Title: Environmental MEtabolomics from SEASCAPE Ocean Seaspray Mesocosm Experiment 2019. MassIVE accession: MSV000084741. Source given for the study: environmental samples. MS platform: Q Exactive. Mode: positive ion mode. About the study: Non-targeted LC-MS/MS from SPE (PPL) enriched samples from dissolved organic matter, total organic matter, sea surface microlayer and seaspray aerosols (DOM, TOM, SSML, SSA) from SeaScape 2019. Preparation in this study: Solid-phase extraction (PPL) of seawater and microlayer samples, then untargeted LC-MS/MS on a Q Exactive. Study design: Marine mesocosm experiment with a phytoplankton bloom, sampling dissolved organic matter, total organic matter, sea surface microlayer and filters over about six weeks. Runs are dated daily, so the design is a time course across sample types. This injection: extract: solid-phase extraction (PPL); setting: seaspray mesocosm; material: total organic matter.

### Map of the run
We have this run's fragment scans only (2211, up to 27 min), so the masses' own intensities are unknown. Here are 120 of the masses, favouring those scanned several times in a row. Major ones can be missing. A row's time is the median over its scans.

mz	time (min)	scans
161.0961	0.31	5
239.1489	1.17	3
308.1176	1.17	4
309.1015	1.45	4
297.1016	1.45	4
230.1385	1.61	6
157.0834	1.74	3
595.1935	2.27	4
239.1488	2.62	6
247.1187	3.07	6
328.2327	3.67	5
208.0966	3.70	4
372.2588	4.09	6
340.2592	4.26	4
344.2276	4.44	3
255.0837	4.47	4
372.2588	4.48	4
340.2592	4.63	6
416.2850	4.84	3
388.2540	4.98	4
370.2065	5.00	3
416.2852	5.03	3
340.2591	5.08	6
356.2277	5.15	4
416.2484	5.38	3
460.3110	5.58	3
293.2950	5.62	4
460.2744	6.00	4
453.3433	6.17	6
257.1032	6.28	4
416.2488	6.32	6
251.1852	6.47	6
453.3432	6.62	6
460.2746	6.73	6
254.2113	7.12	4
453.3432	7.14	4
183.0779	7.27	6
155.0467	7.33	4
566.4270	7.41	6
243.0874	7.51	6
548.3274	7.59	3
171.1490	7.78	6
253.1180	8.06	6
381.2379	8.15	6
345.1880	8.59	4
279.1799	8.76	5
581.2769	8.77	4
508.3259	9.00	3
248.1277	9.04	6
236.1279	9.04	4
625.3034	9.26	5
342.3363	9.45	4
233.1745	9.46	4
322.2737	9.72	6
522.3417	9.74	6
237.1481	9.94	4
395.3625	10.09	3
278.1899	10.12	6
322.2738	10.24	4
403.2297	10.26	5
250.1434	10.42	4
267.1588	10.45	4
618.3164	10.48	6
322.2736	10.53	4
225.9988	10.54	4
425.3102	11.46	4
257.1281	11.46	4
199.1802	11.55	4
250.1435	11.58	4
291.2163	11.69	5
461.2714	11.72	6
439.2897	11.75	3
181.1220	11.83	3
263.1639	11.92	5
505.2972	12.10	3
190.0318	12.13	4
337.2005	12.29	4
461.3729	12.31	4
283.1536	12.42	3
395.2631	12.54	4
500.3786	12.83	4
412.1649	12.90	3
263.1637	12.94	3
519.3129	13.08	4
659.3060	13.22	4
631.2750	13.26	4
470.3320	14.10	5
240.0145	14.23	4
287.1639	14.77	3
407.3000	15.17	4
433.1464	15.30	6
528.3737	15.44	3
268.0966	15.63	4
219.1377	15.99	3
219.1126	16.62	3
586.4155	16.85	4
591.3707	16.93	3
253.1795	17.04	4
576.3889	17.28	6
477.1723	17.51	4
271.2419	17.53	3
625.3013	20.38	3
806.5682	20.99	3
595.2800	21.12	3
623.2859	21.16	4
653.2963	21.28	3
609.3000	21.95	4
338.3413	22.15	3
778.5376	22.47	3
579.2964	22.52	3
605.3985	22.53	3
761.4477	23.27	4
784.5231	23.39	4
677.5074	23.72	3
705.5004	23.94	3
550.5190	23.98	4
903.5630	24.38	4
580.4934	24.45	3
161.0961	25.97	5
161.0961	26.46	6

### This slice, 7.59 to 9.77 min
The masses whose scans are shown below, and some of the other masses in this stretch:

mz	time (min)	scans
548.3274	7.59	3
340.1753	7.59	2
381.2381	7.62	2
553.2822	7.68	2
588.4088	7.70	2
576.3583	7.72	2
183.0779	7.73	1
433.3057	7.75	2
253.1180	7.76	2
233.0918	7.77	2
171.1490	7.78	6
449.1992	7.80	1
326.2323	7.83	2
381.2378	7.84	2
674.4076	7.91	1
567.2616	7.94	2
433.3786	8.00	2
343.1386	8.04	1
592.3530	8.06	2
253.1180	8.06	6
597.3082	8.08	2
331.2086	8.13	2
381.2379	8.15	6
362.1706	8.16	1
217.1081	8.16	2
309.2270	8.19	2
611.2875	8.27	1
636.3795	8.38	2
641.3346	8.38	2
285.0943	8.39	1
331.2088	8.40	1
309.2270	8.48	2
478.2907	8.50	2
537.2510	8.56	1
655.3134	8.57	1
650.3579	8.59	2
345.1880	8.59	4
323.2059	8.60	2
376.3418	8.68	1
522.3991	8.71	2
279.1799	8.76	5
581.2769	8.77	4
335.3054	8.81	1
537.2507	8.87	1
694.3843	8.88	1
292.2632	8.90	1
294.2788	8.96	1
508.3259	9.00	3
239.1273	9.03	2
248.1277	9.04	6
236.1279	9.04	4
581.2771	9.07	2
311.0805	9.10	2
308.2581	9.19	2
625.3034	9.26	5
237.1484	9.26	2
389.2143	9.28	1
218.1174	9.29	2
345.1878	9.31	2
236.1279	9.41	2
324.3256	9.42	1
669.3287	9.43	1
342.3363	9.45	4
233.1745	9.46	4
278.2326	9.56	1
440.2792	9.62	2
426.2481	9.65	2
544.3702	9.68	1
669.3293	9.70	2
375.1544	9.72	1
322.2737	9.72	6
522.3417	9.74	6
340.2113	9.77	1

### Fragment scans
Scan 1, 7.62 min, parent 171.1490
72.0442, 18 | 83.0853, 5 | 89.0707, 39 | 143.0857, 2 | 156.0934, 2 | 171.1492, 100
Likely formula C9H18N2O ([M+H]+, ion C9H19N2O+).
Fragment ions: 72.0442 = C3H6NO+ | 83.0853 = C6H11+ | 89.0707 = C3H9N2O+ | 171.1492 = C9H19N2O+ precursor
Possible structures for C9H18N2O [M+H]+ (probability): 3-Cyclohexyl-1,1-dimethylurea, CN(C)C(=O)NC1CCCCC1, p=0.28 | not listed, p=0.72

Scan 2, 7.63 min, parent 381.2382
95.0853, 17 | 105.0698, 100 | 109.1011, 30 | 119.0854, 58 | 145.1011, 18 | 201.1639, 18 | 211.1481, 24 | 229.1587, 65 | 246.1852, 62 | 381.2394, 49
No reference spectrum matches. Ranked ion formulas (unconfirmed): C20H33N2O5+, score 0.66. The first would be C20H32N2O5 as [M+H]+. Assuming C20H33N2O5+: fragments: 246.1852 C16H24NO+, 229.1587 C16H21O+, 201.1639 C15H21+, 145.1011 C11H13+, 119.0854 C9H11+, 109.1011 C8H13+, 105.0698 C8H9+, 95.0853 C7H11+.

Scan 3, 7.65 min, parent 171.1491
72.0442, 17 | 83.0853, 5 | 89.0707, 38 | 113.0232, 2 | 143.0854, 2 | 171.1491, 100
Likely formula C9H18N2O ([M+H]+, ion C9H19N2O+).
Fragment ions: 72.0442 = C3H6NO+ | 83.0853 = C6H11+ | 89.0707 = C3H9N2O+ | 171.1491 = C9H19N2O+ precursor
Possible structures for C9H18N2O [M+H]+ (probability): 3-Cyclohexyl-1,1-dimethylurea, CN(C)C(=O)NC1CCCCC1, p=0.28 | not listed, p=0.72

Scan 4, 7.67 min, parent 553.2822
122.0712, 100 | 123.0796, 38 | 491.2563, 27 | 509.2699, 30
Composition C23H46NaO13+; not identified further. Another ion of the same compound would help confirm this.

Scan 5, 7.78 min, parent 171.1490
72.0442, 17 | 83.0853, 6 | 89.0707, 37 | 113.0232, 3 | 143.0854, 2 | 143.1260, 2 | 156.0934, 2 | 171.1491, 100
Likely formula C9H18N2O ([M+H]+, ion C9H19N2O+).
Fragment ions: 72.0442 = C3H6NO+ | 83.0853 = C6H11+ | 89.0707 = C3H9N2O+ | 171.1491 = C9H19N2O+ precursor
Possible structures for C9H18N2O [M+H]+ (probability): 3-Cyclohexyl-1,1-dimethylurea, CN(C)C(=O)NC1CCCCC1, p=0.28 | not listed, p=0.72

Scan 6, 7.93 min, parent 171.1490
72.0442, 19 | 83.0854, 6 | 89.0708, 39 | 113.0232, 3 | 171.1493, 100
Likely formula C9H18N2O ([M+H]+, ion C9H19N2O+).
Fragment ions: 72.0442 = C3H6NO+ | 83.0854 = C6H11+ | 89.0708 = C3H9N2O+ | 171.1493 = C9H19N2O+ precursor
Possible structures for C9H18N2O [M+H]+ (probability): 3-Cyclohexyl-1,1-dimethylurea, CN(C)C(=O)NC1CCCCC1, p=0.28 | not listed, p=0.72

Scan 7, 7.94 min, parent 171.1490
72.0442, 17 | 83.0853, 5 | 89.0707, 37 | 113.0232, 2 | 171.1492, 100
Likely formula C9H18N2O ([M+H]+, ion C9H19N2O+).
Fragment ions: 72.0442 = C3H6NO+ | 83.0853 = C6H11+ | 89.0707 = C3H9N2O+ | 171.1492 = C9H19N2O+ precursor
Possible structures for C9H18N2O [M+H]+ (probability): 3-Cyclohexyl-1,1-dimethylurea, CN(C)C(=O)NC1CCCCC1, p=0.28 | not listed, p=0.72

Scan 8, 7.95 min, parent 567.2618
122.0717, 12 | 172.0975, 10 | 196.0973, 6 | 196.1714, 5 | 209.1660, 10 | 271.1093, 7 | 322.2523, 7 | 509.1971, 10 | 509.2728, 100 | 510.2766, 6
Composition C23H44NaO14+; not identified further. Another ion of the same compound would help confirm this.

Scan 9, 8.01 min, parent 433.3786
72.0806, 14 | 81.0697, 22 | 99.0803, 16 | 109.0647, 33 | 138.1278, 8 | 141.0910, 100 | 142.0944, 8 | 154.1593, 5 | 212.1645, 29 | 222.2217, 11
Best ion formula, uncertain: C27H49N2O2+.
Fragment ions: 72.0806 = C4H10N+ | 81.0697 = C6H9+ | 99.0803 = C6H11O+ | 109.0647 = C7H9O+ | 138.1278 = C9H16N+ | 141.0910 = C8H13O2+ | 154.1593 = C10H20N+ | 212.1645 = C12H22NO2+ | 222.2217 = C15H28N+

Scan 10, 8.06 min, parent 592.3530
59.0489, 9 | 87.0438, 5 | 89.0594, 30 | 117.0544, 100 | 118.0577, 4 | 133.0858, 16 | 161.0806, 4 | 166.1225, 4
[M+NH4]+ of C25H50O14, probably COC(=O)COCCOCCOCCOCCOCCOCCOCCOCCOCCOCCOCCO. Class: Carboxylic acids and derivatives.
Fragment ions: 59.0489 = C3H7O+ | 87.0438 = C4H7O2+ | 89.0594 = C4H9O2+ | 117.0544 = C5H9O3+ | 133.0858 = C6H13O3+ | 161.0806 = C7H13O4+ | 166.1225 = C10H16NO+
Possible structures for C25H50O14 [M+NH4]+ (probability): COC(=O)COCCOCCOCCOCCOCCOCCOCCOCCOCCOCCOCCO, p=0.73 | not listed, p=0.27

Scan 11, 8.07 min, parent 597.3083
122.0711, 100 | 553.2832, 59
Elutes with scan 10, and together they fit one molecule, C25H50O14, as [M+NH4]+ there and [M+Na]+ here. The ion is then C25H50NaO14+.

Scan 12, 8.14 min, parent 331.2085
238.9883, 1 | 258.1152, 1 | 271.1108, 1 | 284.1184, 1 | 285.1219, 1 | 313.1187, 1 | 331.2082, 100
Composition C15H32NaO6+; not identified further. Another ion of the same compound would help confirm this.

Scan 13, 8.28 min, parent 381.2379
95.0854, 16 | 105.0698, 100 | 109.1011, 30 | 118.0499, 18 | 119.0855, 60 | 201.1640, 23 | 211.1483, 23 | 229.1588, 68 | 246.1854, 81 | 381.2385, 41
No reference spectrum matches. Ranked ion formulas (unconfirmed): C20H33N2O5+, score 0.53. The first would be C20H32N2O5 as [M+H]+. Assuming C20H33N2O5+: peaks explained: 246.1854 C16H24NO+, 229.1588 C16H21O+, 201.1640 C15H21+, 119.0855 C9H11+, 118.0499 C4H8NO3+, 109.1011 C8H13+, 105.0698 C8H9+, 95.0854 C7H11+.

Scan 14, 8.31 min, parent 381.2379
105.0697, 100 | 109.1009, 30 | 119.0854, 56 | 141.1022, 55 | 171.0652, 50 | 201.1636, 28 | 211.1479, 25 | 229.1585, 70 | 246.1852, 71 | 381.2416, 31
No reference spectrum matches. Ranked ion formulas (unconfirmed): C20H33N2O5+, score 0.73. The first would be C20H32N2O5 as [M+H]+. Assuming C20H33N2O5+: fragments: 246.1852 C16H24NO+, 229.1585 C16H21O+, 201.1636 C15H21+, 171.0652 C8H11O4+, 141.1022 C7H13N2O+, 119.0854 C9H11+, 109.1009 C8H13+, 105.0697 C8H9+.

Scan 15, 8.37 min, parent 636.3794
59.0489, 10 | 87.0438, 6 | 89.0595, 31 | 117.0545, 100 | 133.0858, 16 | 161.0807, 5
[M+NH4]+ of C27H54O15, probably COC(=O)COCCOCCOCCOCCOCCOCCOCCOCCOCCOCCOCCOCCO.
Fragment ions: 59.0489 = C3H7O+ | 87.0438 = C4H7O2+ | 89.0595 = C4H9O2+ | 117.0545 = C5H9O3+ | 133.0858 = C6H13O3+ | 161.0807 = C7H13O4+
Possible structures for C27H54O15 [M+NH4]+ (probability): COC(=O)COCCOCCOCCOCCOCCOCCOCCOCCOCCOCCOCCOCCO, p=0.74 | O=C(O)CCOCCOCCOCCOCCOCCOCCOCCOCCOCCOCCOCCOCCO, p=0.06 | not listed, p=0.20

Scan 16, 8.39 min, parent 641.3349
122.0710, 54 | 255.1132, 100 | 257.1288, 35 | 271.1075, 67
Appears at about the same time as scan 15, and together they fit one molecule, C27H54O15, as [M+NH4]+ there and [M+Na]+ here. That would make the ion C27H54NaO15+.

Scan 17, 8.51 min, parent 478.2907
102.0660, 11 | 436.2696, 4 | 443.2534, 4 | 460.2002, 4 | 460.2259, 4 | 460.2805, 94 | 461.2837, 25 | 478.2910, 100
Likely formula C25H39N3O6 ([M+H]+, ion C25H40N3O6+).
Fragment ions: 102.0660 = C3H8N3O+ | 436.2696 = C24H38NO6+ | 443.2534 = C25H35N2O5+ | 460.2805 = C25H38N3O5+ | 478.2910 = C25H40N3O6+ precursor

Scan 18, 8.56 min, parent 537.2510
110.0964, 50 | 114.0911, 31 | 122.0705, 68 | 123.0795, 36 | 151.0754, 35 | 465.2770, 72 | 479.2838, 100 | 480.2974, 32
Composition C22H42NaO13+; not identified further. Another ion of the same compound would help confirm this.

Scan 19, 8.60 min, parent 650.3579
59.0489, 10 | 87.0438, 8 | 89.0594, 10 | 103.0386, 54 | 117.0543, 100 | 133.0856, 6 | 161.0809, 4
[M+NH4]+ of C27H52O16, probably COC(=O)COCCOCCOCCOCCOCCOCCOCCOCCOCCOCCOCCOCC(=O)O.
Fragment ions: 59.0489 = C3H7O+ | 87.0438 = C4H7O2+ | 89.0594 = C4H9O2+ | 103.0386 = C4H7O3+ | 117.0543 = C5H9O3+ | 133.0856 = C6H13O3+ | 161.0809 = C7H13O4+
Possible structures for C27H52O16 [M+NH4]+ (probability): COC(=O)COCCOCCOCCOCCOCCOCCOCCOCCOCCOCCOCCOCC(=O)O, p=0.71 | not listed, p=0.29

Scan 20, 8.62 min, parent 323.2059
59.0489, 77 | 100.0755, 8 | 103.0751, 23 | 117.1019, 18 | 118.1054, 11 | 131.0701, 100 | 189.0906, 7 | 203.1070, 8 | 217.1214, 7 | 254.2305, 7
Likely formula C15H30O7 ([M+H]+, ion C15H31O7+).
Fragment ions: 59.0489 = C3H7O+ | 103.0751 = C5H11O2+ | 131.0701 = C6H11O3+

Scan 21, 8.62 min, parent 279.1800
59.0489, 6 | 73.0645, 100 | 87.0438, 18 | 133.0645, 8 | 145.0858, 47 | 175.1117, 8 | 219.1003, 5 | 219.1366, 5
Likely formula C13H26O6 ([M+H]+, ion C13H27O6+).
Fragment ions: 59.0489 = C3H7O+ | 73.0645 = C4H9O+ | 87.0438 = C4H7O2+ | 133.0645 = C9H9O+ | 145.0858 = C7H13O3+ | 175.1117 = C12H15O+

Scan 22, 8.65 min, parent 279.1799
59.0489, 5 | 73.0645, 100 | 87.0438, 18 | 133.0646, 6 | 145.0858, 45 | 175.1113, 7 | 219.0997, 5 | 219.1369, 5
Likely formula C13H26O6 ([M+H]+, ion C13H27O6+).
Fragment ions: 59.0489 = C3H7O+ | 73.0645 = C4H9O+ | 87.0438 = C4H7O2+ | 133.0646 = C9H9O+ | 145.0858 = C7H13O3+ | 175.1113 = C12H15O+

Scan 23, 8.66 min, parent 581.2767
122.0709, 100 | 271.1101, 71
Likely formula C24H46O14 ([M+Na]+, ion C24H46NaO14+). Class: Carboxylic acids and derivatives. Another ion of the same compound would help confirm this.

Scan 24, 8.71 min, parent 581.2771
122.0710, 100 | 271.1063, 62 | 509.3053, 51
Composition C24H46NaO14+; not identified further. Another ion of the same compound would help confirm this.

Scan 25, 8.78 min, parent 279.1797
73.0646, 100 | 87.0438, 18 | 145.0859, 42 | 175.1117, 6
Likely formula C13H26O6 ([M+H]+, ion C13H27O6+).
Fragment ions: 73.0646 = C4H9O+ | 87.0438 = C4H7O2+ | 145.0859 = C7H13O3+ | 175.1117 = C12H15O+

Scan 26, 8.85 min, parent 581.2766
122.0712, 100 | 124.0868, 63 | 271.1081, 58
Best ion formula, uncertain: C24H46NaO14+. Another ion of the same compound would help confirm this.

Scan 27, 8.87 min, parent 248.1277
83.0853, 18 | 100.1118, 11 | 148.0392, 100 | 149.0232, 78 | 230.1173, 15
[M+H]+ of C14H17NO3, probably 2-(cyclohexylcarbamoyl)benzoic acid, O=C(O)c1ccccc1C(=O)NC1CCCCC1. Class: Benzene and substituted derivatives.
Fragment ions: 83.0853 = C6H11+ | 100.1118 = C6H14N+ | 148.0392 = C8H6NO2+ | 149.0232 = C8H5O3+ | 230.1173 = C14H16NO2+
Possible structures for C14H17NO3 [M+H]+ (probability): 2-(cyclohexylcarbamoyl)benzoic acid, O=C(O)c1ccccc1C(=O)NC1CCCCC1, p=0.76 | not listed, p=0.24

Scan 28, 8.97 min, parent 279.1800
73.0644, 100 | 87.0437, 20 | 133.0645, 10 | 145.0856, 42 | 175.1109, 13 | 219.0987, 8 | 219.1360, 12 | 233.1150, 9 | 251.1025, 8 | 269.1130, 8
Likely formula C13H26O6 ([M+H]+, ion C13H27O6+).
Fragment ions: 73.0644 = C4H9O+ | 87.0437 = C4H7O2+ | 133.0645 = C9H9O+ | 145.0856 = C7H13O3+ | 175.1109 = C12H15O+

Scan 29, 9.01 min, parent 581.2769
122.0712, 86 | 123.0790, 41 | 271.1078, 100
Composition C24H46NaO14+; not identified further. Another ion of the same compound would help confirm this.

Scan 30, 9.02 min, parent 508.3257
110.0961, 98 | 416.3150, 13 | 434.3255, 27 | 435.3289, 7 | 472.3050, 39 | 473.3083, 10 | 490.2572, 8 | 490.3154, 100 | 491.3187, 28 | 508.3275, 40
Likely formula C28H45NO7 ([M+H]+, ion C28H46NO7+).
Fragment ions: 110.0961 = C7H12N+ | 416.3150 = C26H42NO3+ | 434.3255 = C26H44NO4+ | 472.3050 = C28H42NO5+ | 490.3154 = C28H44NO6+ | 508.3275 = C28H46NO7+ precursor
Possible structures for C28H45NO7 [M+H]+ (probability): Borrelidin J, CC(CC(C)CC(C)C(O)C(C#N)=CC=CCC(O)C1CCCC1C(=O)O)CC(C)C(O)CC(=O)O, p=0.08 | CC1CCC2N(C1)CC1C(C(O)C(O)C3(O)C1CC14OCC5(O)C(O)CCC1(C)C5CCC34)C2(C)O (in silico), p=0.08 | not listed, p=0.84

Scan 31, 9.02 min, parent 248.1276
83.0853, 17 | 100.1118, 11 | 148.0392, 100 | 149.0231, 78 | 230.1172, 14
[M+H]+ of C14H17NO3, probably 2-(cyclohexylcarbamoyl)benzoic acid, O=C(O)c1ccccc1C(=O)NC1CCCCC1.
Fragment ions: 83.0853 = C6H11+ | 100.1118 = C6H14N+ | 148.0392 = C8H6NO2+ | 149.0231 = C8H5O3+ | 230.1172 = C14H16NO2+
Possible structures for C14H17NO3 [M+H]+ (probability): 2-(cyclohexylcarbamoyl)benzoic acid, O=C(O)c1ccccc1C(=O)NC1CCCCC1, p=0.76 | not listed, p=0.24

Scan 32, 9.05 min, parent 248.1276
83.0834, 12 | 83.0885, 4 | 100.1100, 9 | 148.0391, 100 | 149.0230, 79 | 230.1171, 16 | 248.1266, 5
[M+H]+ of C14H17NO3, probably 2-(cyclohexylcarbamoyl)benzoic acid, O=C(O)c1ccccc1C(=O)NC1CCCCC1. Class: Benzene and substituted derivatives.
Fragment ions: 148.0391 = C8H6NO2+ | 149.0230 = C8H5O3+ | 230.1171 = C14H16NO2+ | 248.1266 = C14H18NO3+ precursor
Possible structures for C14H17NO3 [M+H]+ (probability): 2-(cyclohexylcarbamoyl)benzoic acid, O=C(O)c1ccccc1C(=O)NC1CCCCC1, p=0.76 | not listed, p=0.24

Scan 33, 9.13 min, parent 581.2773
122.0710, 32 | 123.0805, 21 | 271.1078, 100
Composition C24H46NaO14+; not identified further. Another ion of the same compound would help confirm this.

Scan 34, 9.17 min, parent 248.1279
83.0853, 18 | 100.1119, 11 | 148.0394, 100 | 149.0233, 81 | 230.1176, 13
[M+H]+ of C14H17NO3, probably 2-(cyclohexylcarbamoyl)benzoic acid, O=C(O)c1ccccc1C(=O)NC1CCCCC1.
Fragment ions: 83.0853 = C6H11+ | 100.1119 = C6H14N+ | 148.0394 = C8H6NO2+ | 149.0233 = C8H5O3+ | 230.1176 = C14H16NO2+
Possible structures for C14H17NO3 [M+H]+ (probability): 2-(cyclohexylcarbamoyl)benzoic acid, O=C(O)c1ccccc1C(=O)NC1CCCCC1, p=0.76 | not listed, p=0.24

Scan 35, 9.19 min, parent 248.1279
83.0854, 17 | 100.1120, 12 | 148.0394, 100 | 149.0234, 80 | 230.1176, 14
[M+H]+ of C14H17NO3, probably 2-(cyclohexylcarbamoyl)benzoic acid, O=C(O)c1ccccc1C(=O)NC1CCCCC1. Class: Benzene and substituted derivatives.
Fragment ions: 83.0854 = C6H11+ | 100.1120 = C6H14N+ | 148.0394 = C8H6NO2+ | 149.0234 = C8H5O3+ | 230.1176 = C14H16NO2+
Possible structures for C14H17NO3 [M+H]+ (probability): 2-(cyclohexylcarbamoyl)benzoic acid, O=C(O)c1ccccc1C(=O)NC1CCCCC1, p=0.76 | not listed, p=0.24

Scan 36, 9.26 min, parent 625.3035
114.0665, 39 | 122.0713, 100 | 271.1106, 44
Best ion formula, uncertain: C26H50NaO15+. Another ion of the same compound would help confirm this.

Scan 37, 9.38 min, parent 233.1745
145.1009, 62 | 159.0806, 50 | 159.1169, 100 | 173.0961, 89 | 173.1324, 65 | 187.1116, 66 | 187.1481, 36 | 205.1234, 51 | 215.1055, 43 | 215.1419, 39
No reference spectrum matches. No confident formula.

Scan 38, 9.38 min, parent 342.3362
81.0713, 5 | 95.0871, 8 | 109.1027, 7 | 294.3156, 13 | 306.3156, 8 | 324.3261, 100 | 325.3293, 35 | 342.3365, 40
Best ion formula, uncertain: C21H44NO2+. A better scan would help confirm this.
Fragment ions: 294.3156 = C20H40N+ | 306.3156 = C21H40N+ | 324.3261 = C21H42NO+ | 342.3365 = C21H44NO2+ precursor

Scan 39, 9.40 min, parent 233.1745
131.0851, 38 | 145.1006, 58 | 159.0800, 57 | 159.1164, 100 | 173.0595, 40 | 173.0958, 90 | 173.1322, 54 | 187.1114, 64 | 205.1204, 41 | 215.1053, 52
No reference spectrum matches. No confident formula.

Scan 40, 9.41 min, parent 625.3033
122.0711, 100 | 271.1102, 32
Composition C26H50NaO15+; not identified further. Another ion of the same compound would help confirm this.

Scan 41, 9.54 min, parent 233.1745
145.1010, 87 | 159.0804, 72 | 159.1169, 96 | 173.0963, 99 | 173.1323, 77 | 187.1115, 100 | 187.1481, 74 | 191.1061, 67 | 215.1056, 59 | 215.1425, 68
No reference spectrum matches. No confident formula.

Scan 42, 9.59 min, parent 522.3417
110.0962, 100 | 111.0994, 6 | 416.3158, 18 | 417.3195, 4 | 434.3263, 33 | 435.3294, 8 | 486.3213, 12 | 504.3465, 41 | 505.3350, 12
Likely formula C29H47NO7 ([M+H]+, ion C29H48NO7+). A better scan would help confirm this.
Fragment ions: 110.0962 = C7H12N+ | 416.3158 = C26H42NO3+ | 434.3263 = C26H44NO4+ | 486.3213 = C29H44NO5+

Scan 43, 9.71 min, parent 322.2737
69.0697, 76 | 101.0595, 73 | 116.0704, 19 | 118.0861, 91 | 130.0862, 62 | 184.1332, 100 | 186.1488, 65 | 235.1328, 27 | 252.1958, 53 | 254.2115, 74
Likely formula C20H35NO2 ([M+H]+, ion C20H36NO2+).
Fragment ions: 69.0697 = C5H9+ | 101.0595 = C5H9O2+ | 116.0704 = C5H10NO2+ | 118.0861 = C5H12NO2+ | 130.0862 = C6H12NO2+ | 184.1332 = C10H18NO2+ | 186.1488 = C10H20NO2+ | 252.1958 = C15H26NO2+ | 254.2115 = C15H28NO2+

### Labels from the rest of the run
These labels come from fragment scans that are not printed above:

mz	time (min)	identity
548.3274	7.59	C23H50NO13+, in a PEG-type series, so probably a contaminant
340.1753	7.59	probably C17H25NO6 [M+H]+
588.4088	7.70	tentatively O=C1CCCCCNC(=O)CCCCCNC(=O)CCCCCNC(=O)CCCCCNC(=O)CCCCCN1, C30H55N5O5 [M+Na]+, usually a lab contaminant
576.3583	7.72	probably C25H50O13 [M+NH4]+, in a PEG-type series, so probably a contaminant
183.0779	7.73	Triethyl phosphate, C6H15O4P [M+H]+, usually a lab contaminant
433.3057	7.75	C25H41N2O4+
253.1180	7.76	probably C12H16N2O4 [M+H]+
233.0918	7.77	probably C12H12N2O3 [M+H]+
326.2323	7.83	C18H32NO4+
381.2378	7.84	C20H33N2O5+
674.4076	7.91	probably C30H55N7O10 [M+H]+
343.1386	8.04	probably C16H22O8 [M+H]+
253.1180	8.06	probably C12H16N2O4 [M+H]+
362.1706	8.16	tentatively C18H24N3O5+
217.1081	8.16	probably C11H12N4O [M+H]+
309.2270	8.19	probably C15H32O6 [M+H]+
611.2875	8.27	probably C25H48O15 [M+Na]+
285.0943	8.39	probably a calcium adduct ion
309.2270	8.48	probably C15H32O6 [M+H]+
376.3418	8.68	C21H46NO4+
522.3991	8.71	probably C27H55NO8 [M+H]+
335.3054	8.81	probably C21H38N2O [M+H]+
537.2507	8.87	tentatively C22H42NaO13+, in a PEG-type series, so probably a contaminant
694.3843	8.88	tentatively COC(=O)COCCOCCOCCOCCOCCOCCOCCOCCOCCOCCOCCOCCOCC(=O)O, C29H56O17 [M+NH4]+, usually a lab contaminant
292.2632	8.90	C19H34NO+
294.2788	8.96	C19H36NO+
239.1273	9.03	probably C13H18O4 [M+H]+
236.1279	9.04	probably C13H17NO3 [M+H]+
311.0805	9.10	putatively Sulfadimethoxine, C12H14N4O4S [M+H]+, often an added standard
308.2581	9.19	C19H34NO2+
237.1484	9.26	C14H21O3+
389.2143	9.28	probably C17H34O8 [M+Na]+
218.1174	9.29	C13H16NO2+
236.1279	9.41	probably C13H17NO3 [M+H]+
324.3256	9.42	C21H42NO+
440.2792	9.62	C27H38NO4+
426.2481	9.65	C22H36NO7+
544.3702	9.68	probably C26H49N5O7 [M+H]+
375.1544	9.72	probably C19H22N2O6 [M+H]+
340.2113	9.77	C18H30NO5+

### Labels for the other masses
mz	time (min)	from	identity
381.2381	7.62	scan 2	no label
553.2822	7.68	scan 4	probably C23H46NaO13+
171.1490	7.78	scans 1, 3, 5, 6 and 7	probably C9H18N2O [M+H]+
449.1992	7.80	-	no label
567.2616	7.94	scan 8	probably C23H44NaO14+
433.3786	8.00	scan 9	tentatively C27H49N2O2+
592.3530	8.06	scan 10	likely COC(=O)COCCOCCOCCOCCOCCOCCOCCOCCOCCOCCOCCO, C25H50O14 [M+NH4]+, usually a lab contaminant
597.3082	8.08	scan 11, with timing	probably [M+Na]+ of the molecule that gives 592.3530 (likely COC(=O)COCCOCCOCCOCCOCCOCCOCCOCCOCCOCCOCCO), usually a lab contaminant
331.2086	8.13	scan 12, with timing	probably [M+Na]+ of the molecule that gives 309.2270 (C15H32O6)
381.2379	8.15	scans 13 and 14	no label
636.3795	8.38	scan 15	likely COC(=O)COCCOCCOCCOCCOCCOCCOCCOCCOCCOCCOCCOCCO, C27H54O15 [M+NH4]+, usually a lab contaminant
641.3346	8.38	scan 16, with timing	probably [M+Na]+ of the molecule that gives 636.3795 (C27H54O15), usually a lab contaminant
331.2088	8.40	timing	probably [M+Na]+ of the molecule that gives 309.2270 (C15H32O6)
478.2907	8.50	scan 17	probably C25H39N3O6 [M+H]+
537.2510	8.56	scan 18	probably C22H42NaO13+, in a PEG-type series, so probably a contaminant
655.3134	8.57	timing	probably [M+Na]+ of the molecule that gives 650.3579 (C27H52O16), usually a lab contaminant
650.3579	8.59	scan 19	likely COC(=O)COCCOCCOCCOCCOCCOCCOCCOCCOCCOCCOCCOCC(=O)O, C27H52O16 [M+NH4]+, usually a lab contaminant
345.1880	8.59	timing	probably [M+Na]+ of the molecule that gives 323.2059 (C15H30O7)
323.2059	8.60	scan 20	probably C15H30O7 [M+H]+
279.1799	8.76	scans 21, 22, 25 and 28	probably C13H26O6 [M+H]+
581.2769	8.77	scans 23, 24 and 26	probably C24H46O14 [M+Na]+, in a PEG-type series, so probably a contaminant
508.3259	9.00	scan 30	probably C28H45NO7 [M+H]+
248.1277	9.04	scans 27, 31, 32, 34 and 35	likely 2-(cyclohexylcarbamoyl)benzoic acid, C14H17NO3 [M+H]+
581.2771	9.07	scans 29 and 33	probably C24H46NaO14+, in a PEG-type series, so probably a contaminant
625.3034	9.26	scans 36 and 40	tentatively C26H50NaO15+, in a PEG-type series, so probably a contaminant
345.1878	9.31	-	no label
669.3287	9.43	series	likely an ethoxylated polymer, in a series 44.026 Da apart in neutral mass
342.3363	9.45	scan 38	tentatively C21H44NO2+
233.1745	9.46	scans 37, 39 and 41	no label
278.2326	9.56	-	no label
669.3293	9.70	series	likely an ethoxylated polymer, in a series 44.026 Da apart in neutral mass
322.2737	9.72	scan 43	probably C20H35NO2 [M+H]+
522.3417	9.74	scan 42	probably C29H47NO7 [M+H]+

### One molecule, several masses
- At 8.06 min, 2 masses probably come from one molecule, likely COC(=O)COCCOCCOCCOCCOCCOCCOCCOCCOCCOCCOCCO (C25H50O14), usually a lab contaminant: 592.3530 [M+NH4]+ and 597.3082 [M+Na]+.
- At 8.19 min, 2 masses probably come from one molecule, C15H32O6: 309.2270 [M+H]+ and 331.2086 [M+Na]+.
- At 8.38 min, 2 masses probably come from one molecule, likely COC(=O)COCCOCCOCCOCCOCCOCCOCCOCCOCCOCCOCCOCCO (C27H54O15), usually a lab contaminant: 636.3795 [M+NH4]+ and 641.3346 [M+Na]+.
- At 8.48 min, 2 masses probably come from one molecule, C15H32O6: 309.2270 [M+H]+ and 331.2088 [M+Na]+.
- At 8.59 min, 2 masses probably come from one molecule, likely COC(=O)COCCOCCOCCOCCOCCOCCOCCOCCOCCOCCOCCOCC(=O)O (C27H52O16), usually a lab contaminant: 650.3579 [M+NH4]+ and 655.3134 [M+Na]+.
- At 8.60 min, 2 masses probably come from one molecule, C15H30O7: 323.2059 [M+H]+ and 345.1880 [M+Na]+.